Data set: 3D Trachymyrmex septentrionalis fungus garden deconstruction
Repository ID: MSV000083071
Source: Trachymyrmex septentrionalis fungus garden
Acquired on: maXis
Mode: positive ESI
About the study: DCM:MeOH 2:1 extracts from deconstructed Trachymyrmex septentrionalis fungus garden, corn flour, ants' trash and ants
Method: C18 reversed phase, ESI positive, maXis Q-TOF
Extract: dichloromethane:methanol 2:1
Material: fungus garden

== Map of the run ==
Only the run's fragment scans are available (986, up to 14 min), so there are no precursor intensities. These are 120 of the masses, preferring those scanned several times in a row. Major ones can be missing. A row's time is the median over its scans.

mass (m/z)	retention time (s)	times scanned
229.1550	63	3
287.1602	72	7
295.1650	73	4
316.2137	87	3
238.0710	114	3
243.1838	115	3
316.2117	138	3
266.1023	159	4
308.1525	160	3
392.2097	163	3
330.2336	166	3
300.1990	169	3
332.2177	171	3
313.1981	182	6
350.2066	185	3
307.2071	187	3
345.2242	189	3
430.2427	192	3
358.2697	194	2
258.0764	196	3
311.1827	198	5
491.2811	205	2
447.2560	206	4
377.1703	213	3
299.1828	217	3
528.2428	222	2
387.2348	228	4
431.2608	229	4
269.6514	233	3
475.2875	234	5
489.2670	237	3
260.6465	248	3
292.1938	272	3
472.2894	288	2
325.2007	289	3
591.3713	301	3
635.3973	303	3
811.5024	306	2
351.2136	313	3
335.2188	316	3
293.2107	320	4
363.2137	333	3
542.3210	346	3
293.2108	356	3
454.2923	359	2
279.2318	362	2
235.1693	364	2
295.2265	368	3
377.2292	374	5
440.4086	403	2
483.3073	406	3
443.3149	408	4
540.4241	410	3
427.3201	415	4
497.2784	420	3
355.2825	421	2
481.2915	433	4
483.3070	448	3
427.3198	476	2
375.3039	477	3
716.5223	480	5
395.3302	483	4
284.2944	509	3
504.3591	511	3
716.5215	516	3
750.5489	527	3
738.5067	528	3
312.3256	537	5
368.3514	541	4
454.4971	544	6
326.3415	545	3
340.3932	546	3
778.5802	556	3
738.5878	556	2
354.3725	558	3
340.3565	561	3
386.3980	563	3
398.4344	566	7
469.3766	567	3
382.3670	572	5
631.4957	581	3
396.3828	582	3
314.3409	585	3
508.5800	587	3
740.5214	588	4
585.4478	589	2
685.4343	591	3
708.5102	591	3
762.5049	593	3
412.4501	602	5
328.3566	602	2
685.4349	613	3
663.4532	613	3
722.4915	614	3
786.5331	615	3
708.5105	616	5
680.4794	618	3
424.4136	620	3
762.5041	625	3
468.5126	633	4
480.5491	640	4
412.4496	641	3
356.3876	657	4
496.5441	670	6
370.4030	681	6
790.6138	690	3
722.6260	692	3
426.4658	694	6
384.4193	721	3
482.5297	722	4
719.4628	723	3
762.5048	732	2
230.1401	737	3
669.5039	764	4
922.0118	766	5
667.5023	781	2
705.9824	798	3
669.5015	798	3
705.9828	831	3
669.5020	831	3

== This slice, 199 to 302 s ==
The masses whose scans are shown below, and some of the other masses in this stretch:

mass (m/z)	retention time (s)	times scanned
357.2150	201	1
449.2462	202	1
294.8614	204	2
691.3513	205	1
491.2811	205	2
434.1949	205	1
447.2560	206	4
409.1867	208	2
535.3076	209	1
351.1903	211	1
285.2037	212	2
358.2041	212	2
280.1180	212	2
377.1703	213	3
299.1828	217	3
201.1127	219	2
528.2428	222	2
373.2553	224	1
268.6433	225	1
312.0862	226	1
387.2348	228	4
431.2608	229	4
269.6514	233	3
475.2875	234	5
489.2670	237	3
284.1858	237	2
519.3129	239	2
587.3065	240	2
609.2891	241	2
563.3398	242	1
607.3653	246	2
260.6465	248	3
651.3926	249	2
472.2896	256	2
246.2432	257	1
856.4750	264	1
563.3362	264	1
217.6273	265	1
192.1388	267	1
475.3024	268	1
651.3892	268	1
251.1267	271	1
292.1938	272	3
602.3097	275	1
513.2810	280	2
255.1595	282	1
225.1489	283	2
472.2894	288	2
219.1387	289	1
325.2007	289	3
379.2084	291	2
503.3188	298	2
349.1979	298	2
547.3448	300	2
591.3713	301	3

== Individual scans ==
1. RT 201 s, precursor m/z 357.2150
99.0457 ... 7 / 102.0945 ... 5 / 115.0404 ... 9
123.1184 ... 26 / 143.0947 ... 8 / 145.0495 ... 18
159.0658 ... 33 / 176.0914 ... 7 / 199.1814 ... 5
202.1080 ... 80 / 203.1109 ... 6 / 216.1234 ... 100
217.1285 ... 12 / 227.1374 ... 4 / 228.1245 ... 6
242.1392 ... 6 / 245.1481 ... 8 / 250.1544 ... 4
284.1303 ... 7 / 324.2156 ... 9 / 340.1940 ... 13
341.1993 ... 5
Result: Reads as magnesium adduct ion (MgC17H34N2O2Cl+).

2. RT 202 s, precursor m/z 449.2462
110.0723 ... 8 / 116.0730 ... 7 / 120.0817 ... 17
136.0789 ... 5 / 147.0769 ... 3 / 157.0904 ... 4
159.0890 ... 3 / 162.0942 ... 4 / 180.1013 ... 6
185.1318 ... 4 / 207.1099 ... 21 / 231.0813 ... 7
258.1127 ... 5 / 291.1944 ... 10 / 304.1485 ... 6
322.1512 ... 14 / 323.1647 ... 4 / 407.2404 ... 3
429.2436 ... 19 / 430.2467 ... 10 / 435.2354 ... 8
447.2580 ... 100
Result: Precursor loses HF to 429.2436. Fragments with one fitting formula: 120.0817 C8H10N+.

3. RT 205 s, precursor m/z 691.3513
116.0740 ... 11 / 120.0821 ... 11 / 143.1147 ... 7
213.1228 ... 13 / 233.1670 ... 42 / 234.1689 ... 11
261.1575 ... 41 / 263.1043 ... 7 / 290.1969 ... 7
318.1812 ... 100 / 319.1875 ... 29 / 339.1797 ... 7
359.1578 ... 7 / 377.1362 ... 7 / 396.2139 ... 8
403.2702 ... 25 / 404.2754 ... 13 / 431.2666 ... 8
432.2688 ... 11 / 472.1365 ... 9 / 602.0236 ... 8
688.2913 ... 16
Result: Formula C39H43FN8O3 ([M+H]+), rings plus double bonds: 22. No structure assigned.
Peak formulas, by exact mass:
- 318.1812: C17H24N3O3+
- 403.2702: C22H35N4O3+
- 404.2754: C28H35FN+
- 472.1365: C31H19FNO3+

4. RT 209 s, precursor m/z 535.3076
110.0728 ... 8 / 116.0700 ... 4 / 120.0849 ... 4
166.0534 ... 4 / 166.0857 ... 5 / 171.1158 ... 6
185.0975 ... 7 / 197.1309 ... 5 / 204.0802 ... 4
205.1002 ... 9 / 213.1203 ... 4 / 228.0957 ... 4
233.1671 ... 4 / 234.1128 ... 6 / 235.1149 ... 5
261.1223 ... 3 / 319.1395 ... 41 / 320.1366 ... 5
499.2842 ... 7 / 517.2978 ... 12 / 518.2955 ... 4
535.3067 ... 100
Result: Precursor loses H2O to 517.2978. Fragments with one fitting formula: 116.0700 C5H10NO2+.

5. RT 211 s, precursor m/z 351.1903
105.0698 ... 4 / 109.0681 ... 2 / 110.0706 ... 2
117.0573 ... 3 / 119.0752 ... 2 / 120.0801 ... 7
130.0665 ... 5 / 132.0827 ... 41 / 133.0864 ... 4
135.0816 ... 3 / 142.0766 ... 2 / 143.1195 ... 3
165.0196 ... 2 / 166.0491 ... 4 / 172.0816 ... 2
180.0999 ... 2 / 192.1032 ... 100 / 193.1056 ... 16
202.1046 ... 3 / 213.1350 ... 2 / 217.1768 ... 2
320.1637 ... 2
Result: Likely formula C18H26N2O5 ([M+H]+, ion C18H27N2O5+). Class: Carboxylic acids and derivatives.
Chance of each structure for C18H26N2O5 [M+H]+:
- CC(C)CC(NC(=O)C(Cc1ccccc1)NCCC(=O)O)C(=O)O: 0.37
- other: 0.63
Peak formulas, by exact mass:
- 105.0698: C8H9+
- 120.0801: C8H10N+
- 130.0665: C9H8N+
- 192.1032: C11H14NO2+

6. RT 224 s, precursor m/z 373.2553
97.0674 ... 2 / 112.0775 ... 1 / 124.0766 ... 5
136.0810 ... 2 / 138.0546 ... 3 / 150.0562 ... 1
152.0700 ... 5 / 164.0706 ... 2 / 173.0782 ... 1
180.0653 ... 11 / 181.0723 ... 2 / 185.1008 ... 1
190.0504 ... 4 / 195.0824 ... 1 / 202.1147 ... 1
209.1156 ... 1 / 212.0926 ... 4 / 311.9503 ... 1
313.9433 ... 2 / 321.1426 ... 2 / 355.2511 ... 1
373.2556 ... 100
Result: Fragments with one fitting formula: 124.0766 C7H10NO+.

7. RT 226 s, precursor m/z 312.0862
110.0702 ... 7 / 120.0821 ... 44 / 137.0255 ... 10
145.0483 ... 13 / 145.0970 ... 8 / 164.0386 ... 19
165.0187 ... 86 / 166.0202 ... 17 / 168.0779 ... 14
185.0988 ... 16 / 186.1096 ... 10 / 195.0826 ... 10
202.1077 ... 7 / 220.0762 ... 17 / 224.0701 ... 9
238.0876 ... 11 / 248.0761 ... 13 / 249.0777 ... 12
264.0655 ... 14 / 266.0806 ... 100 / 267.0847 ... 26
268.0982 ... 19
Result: Likely formula C17H13NO5 ([M+H]+, ion C17H14NO5+).
Peak formulas, by exact mass:
- 165.0187: C8H5O4+
- 220.0762: C15H10NO+ (C2H4O4 lost)
- 224.0701: C14H10NO2+ (C3H4O3 lost)
- 238.0876: C15H12NO2+ (C2H2O3 lost)
- 264.0655: C16H10NO3+ (CH4O2 lost)
- 266.0806: C16H12NO3+ (CH2O2 lost)
- 268.0982: C16H14NO3+ (CO2 lost)

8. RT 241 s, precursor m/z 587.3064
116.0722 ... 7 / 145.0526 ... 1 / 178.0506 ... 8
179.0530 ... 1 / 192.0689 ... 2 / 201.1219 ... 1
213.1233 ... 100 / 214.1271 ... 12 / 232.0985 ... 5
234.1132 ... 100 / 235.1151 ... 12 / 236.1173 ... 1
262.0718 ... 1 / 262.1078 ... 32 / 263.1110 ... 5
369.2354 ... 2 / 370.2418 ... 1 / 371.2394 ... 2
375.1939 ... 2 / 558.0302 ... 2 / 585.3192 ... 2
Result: Composition C30H43N4O8+; not identified further. This ion alone may not settle the call.
Peak formulas, by exact mass:
- 178.0506: C9H8NO3+
- 213.1233: C10H17N2O3+
- 232.0985: C13H14NO3+
- 234.1132: C13H16NO3+
- 262.1078: C14H16NO4+

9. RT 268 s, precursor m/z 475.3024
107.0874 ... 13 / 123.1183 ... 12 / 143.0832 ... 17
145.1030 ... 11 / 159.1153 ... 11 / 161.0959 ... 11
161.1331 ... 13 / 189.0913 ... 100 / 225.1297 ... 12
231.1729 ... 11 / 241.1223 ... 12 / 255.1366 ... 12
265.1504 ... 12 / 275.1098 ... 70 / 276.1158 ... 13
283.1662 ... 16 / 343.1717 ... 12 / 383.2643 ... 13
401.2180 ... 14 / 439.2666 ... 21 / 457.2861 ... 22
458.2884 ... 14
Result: Ion formula probably C26H44NaO6+.
Peak formulas, by exact mass:
- 123.1183: C9H15+
- 161.0959: C11H13O+
- 161.1331: C12H17+
- 189.0913: C12H13O2+
- 225.1297: C16H17O+
- 231.1729: C14H24NaO+
- 255.1366: C15H20NaO2+
- 283.1662: C17H24NaO2+

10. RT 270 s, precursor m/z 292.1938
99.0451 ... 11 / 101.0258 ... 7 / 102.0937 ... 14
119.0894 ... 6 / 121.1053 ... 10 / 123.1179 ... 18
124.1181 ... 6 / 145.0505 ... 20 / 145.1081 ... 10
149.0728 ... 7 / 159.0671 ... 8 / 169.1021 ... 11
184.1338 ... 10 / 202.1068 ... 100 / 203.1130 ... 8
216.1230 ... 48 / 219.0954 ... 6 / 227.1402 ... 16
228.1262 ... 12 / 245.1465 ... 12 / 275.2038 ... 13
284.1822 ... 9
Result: Fragments with one fitting formula: 123.1179 C9H15+.

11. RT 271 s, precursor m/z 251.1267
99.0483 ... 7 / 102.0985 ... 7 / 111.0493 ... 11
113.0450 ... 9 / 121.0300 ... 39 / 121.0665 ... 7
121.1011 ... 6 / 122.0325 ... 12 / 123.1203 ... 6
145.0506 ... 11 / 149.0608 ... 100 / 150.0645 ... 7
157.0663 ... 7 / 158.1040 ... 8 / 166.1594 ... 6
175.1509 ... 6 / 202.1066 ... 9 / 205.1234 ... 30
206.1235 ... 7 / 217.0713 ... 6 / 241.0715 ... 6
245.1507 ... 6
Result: Precursor loses CH2O2 to 205.1234. Fragments with one fitting formula: 121.1011 C9H13+.

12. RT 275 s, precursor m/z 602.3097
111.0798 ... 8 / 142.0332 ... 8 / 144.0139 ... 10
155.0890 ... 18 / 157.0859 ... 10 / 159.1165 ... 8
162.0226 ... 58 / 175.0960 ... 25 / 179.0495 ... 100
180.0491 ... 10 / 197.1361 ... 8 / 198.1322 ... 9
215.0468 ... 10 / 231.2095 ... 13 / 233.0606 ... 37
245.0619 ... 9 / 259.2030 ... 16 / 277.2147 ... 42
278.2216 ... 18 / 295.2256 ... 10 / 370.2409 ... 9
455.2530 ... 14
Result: Likely formula C28H47N3O9S ([M+H]+, ion C28H48N3O9S+). Class: Carboxylic acids and derivatives.
Peak formulas, by exact mass:
- 142.0332: C6H8NOS+
- 155.0890: C9H15S+
- 157.0859: C8H13O3+
- 159.1165: C12H15+
- 162.0226: C5H8NO3S+
- 180.0491: C9H10NOS+
- 197.1361: C12H21S+
- 198.1322: C11H20NS+
- 215.0468: C11H7N2O3+
- 259.2030: C13H27N2O3+
- 277.2147: C13H29N2O4+
- 295.2256: C13H31N2O5+

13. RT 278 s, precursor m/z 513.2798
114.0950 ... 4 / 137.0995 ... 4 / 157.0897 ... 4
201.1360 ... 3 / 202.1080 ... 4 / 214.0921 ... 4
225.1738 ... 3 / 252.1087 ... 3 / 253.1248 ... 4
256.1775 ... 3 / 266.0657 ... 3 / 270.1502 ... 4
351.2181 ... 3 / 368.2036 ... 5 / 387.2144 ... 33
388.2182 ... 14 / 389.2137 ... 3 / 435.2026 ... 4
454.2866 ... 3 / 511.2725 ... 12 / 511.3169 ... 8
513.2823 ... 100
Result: Ion formula probably C28H42NaO7+. This scan alone may not settle the call.

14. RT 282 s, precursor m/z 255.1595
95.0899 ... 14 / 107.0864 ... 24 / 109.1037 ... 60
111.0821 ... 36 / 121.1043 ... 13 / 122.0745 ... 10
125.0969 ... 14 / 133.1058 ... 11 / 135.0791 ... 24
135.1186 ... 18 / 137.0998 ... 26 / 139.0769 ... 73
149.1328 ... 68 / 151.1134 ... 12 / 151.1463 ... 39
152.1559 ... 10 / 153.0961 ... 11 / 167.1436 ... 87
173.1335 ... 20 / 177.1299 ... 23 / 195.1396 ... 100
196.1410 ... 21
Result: Composition C14H23O4+; not identified further. This scan alone may not settle the call.
Peak formulas, by exact mass:
- 107.0864: C8H11+
- 125.0969: C8H13O+
- 139.0769: C8H11O2+
- 149.1328: C11H17+
- 167.1436: C11H19O+ (C3H4O3 lost)
- 173.1335: C13H17+
- 195.1396: C12H19O2+ (C2H4O2 lost)

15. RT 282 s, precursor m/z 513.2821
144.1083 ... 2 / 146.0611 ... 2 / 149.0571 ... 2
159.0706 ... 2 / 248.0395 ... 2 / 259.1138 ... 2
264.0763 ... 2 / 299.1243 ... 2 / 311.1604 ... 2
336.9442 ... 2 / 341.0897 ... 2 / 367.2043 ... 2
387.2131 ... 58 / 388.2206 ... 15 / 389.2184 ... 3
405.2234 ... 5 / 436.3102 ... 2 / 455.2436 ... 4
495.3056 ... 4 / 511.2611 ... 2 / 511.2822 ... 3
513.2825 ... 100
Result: Ion formula probably C28H42NaO7+. This scan alone may not settle the call.
Peak formulas, by exact mass:
- 259.1138: C19H15O+
- 387.2131: C21H32NaO5+
- 405.2234: C21H34NaO6+
- 513.2825: C28H42NaO7+ (precursor)

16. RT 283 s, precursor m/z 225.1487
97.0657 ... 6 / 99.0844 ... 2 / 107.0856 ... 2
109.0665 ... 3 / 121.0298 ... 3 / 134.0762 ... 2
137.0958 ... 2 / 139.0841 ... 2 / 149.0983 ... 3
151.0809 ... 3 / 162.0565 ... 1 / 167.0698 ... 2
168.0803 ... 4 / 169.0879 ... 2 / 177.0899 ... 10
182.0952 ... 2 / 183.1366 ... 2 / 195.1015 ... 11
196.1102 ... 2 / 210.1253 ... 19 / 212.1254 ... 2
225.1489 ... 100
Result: Ion formula probably C13H21O3+.
Peak formulas, by exact mass:
- 97.0657: C6H9O+
- 107.0856: C8H11+
- 121.0298: C7H5O2+
- 137.0958: C9H13O+ (C4H8O2 lost)
- 167.0698: C9H11O3+ (C4H10 lost)
- 195.1015: C11H15O3+ (C2H6 lost)
- 210.1253: C12H18O3+•
- 225.1489: C13H21O3+ (precursor)

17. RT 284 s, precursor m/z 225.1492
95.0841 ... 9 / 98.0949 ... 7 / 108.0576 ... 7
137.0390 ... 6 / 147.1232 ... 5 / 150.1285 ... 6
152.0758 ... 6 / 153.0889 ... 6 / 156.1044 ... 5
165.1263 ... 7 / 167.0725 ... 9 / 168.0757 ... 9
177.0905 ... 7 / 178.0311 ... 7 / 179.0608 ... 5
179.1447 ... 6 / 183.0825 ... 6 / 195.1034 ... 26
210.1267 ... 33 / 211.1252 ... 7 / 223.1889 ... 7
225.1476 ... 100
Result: Ion formula probably C13H21O3+.

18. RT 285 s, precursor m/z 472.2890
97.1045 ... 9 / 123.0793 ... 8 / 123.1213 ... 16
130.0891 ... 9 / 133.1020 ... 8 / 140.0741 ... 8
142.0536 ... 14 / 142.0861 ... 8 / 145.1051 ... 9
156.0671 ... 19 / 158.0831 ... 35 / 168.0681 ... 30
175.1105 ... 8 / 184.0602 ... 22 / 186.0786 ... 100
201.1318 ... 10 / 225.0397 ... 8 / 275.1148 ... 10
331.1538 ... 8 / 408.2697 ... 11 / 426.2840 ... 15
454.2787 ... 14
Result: Ion formula probably C24H42NO8+. This scan alone may not settle the call. Much of the strong signal is not assigned to this ion.

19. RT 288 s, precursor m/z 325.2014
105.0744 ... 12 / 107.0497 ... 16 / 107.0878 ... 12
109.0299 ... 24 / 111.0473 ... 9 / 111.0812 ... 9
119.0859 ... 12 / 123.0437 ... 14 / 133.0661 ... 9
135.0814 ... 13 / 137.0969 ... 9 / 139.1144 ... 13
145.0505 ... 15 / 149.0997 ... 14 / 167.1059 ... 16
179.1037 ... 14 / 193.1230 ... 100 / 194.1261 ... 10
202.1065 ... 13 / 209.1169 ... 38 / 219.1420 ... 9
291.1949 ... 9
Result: Ion formula probably C18H29O5+.
Chance of each structure for C18H28O5 [M+H]+:
- CC(C)(C)c1ccc2c(c1)OCCOCCOCCOCCO2: 0.44
- other: 0.56
Peak formulas, by exact mass:
- 107.0497: C7H7O+
- 111.0812: C7H11O+
- 119.0859: C9H11+
- 123.0437: C7H7O2+
- 133.0661: C9H9O+
- 135.0814: C9H11O+
- 137.0969: C9H13O+
- 145.0505: C6H9O4+
- 193.1230: C12H17O2+
- 209.1169: C12H17O3+

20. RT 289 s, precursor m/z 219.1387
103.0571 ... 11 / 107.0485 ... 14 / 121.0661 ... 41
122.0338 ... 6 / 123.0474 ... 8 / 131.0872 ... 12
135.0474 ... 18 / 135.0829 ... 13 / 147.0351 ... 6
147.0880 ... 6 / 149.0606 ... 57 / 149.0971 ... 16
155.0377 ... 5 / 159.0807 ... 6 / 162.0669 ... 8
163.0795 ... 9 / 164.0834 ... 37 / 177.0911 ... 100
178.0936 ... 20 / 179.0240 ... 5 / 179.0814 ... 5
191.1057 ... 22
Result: Ion formula probably C14H19O2+. This spectrum alone may not be enough to confirm it.
Chance of each structure for C14H18O2 [M+H]+:
- 2,2,7,7-tetramethyl-3,6-dihydrofuro[3,2-g][1]benzofuran, CC1(C)Cc2ccc3c(c2O1)OC(C)(C)C3: 0.14
- 2,2-dimethyl-7-(2-methylprop-2-enoxy)-3H-1-benzofuran, C=C(C)COc1cccc2c1OC(C)(C)C2: 0.03
- other: 0.83
Peak formulas, by exact mass:
- 107.0485: C7H7O+
- 121.0661: C8H9O+ (C6H10O lost)
- 149.0606: C9H9O2+ (C5H10 lost)
- 149.0971: C10H13O+ (C4H6O lost)
- 159.0807: C11H11O+ (C3H8O lost)
- 164.0834: C10H12O2+•
- 177.0911: C11H13O2+ (C3H6 lost)

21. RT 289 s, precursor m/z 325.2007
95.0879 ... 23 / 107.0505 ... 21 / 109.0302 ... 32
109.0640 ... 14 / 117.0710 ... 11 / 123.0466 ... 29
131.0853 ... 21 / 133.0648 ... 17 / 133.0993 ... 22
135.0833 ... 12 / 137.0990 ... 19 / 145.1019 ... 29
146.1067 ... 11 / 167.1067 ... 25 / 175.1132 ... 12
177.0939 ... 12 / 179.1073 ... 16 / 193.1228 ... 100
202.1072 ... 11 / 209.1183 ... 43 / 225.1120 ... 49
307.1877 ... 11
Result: Likely formula C18H28O5 ([M+H]+, ion C18H29O5+).
Chance of each structure for C18H28O5 [M+H]+:
- CC(C)(C)c1ccc2c(c1)OCCOCCOCCOCCO2: 0.19
- CCC(C)(C)C(=O)OC12CC3CC(OC)(CC(C1)C(=O)CO3)C2: 0.07
- COC1C=CC(C)(O)C=CC(=O)OC(C)C(C)CCC2OC12C: 0.04
- other: 0.70
Peak formulas, by exact mass:
- 107.0505: C7H7O+
- 117.0710: C9H9+
- 131.0853: C10H11+
- 133.0648: C9H9O+
- 145.1019: C11H13+
- 167.1067: C10H15O2+
- 175.1132: C12H15O+
- 179.1073: C11H15O2+
- 193.1228: C12H17O2+
- 209.1183: C12H17O3+
- 225.1120: C12H17O4+

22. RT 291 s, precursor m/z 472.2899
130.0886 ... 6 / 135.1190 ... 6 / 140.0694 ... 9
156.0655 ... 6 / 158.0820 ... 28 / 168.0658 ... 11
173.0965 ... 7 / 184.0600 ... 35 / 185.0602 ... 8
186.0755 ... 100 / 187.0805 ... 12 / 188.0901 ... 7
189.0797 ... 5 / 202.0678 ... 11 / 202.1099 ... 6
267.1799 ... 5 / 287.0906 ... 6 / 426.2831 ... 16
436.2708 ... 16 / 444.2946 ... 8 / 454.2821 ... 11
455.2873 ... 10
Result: Likely formula C24H41NO8 ([M+H]+, ion C24H42NO8+). This scan alone may not settle the call.
Peak formulas, by exact mass:
- 156.0655: C7H10NO3+
- 158.0820: C7H12NO3+
- 168.0658: C8H10NO3+
- 173.0965: C12H13O+
- 184.0600: C8H10NO4+
- 185.0602: C12H9O2+
- 186.0755: C8H12NO4+
- 267.1799: C12H27O6+
- 436.2708: C24H38NO6+ (2 H2O lost)
- 444.2946: C23H42NO7+ (CO lost)
- 454.2821: C24H40NO7+ (H2O lost)

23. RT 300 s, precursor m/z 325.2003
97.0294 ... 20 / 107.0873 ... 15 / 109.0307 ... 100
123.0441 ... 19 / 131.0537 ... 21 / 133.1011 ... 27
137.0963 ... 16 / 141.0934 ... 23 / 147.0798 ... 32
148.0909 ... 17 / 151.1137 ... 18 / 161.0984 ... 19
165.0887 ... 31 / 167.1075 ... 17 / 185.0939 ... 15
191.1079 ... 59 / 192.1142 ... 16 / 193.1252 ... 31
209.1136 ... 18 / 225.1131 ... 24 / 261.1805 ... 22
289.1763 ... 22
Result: Ion formula probably C18H29O5+. This scan alone may not settle the call. Much of the strong signal is not assigned to this ion.

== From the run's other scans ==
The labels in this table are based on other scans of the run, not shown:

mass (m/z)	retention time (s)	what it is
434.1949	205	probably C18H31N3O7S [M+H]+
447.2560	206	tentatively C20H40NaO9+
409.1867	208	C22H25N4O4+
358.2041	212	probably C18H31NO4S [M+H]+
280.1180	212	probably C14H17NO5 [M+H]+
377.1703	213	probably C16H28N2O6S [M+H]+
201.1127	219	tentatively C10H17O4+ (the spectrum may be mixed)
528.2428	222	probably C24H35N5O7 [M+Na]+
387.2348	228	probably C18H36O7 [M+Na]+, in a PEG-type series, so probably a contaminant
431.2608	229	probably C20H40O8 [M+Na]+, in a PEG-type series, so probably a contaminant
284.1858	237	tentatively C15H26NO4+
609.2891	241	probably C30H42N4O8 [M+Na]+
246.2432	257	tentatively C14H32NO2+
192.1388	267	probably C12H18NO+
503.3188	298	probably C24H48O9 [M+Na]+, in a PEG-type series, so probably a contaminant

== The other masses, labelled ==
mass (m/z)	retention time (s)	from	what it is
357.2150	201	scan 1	probably a magnesium adduct ion
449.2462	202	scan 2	unassigned
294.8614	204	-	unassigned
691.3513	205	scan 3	probably C39H43FN8O3 [M+H]+
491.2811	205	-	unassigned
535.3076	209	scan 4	unassigned
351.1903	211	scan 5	probably C18H26N2O5 [M+H]+
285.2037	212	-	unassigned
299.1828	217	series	probably an ethoxylated polymer, one of a series 44.026 Da apart in neutral mass
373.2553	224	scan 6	unassigned
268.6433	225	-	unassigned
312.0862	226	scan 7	probably C17H13NO5 [M+H]+
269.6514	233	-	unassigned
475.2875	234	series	probably an ethoxylated polymer, one of a series 44.026 Da apart in neutral mass
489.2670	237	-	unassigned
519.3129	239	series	probably an ethoxylated polymer, one of a series 44.026 Da apart in neutral mass
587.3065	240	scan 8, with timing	probably [M+H]+ of the molecule that gives 609.2891 (C30H42N4O8)
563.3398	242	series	probably an ethoxylated polymer, one of a series 44.026 Da apart in neutral mass
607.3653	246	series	probably an ethoxylated polymer, one of a series 44.026 Da apart in neutral mass
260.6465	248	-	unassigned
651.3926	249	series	probably an ethoxylated polymer, one of a series 44.026 Da apart in neutral mass
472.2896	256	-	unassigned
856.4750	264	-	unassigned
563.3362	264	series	probably an ethoxylated polymer, one of a series 44.026 Da apart in neutral mass
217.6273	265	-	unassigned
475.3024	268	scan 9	tentatively C26H44NaO6+
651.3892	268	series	probably an ethoxylated polymer, one of a series 44.026 Da apart in neutral mass
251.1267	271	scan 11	unassigned
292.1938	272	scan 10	unassigned
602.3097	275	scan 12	probably C28H47N3O9S [M+H]+
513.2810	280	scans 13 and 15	tentatively C28H42NaO7+
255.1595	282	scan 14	probably C14H23O4+
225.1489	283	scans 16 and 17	tentatively C13H21O3+
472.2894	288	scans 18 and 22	probably C24H41NO8 [M+H]+
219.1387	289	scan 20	tentatively C14H19O2+
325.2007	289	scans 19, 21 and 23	probably C18H28O5 [M+H]+
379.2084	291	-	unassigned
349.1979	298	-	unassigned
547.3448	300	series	probably an ethoxylated polymer, one of a series 44.026 Da apart in neutral mass
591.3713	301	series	probably an ethoxylated polymer, one of a series 44.026 Da apart in neutral mass

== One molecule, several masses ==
- At 241 s, 2 masses probably come from one molecule, C30H42N4O8: 609.2891 [M+Na]+ and 587.3065 [M+H]+.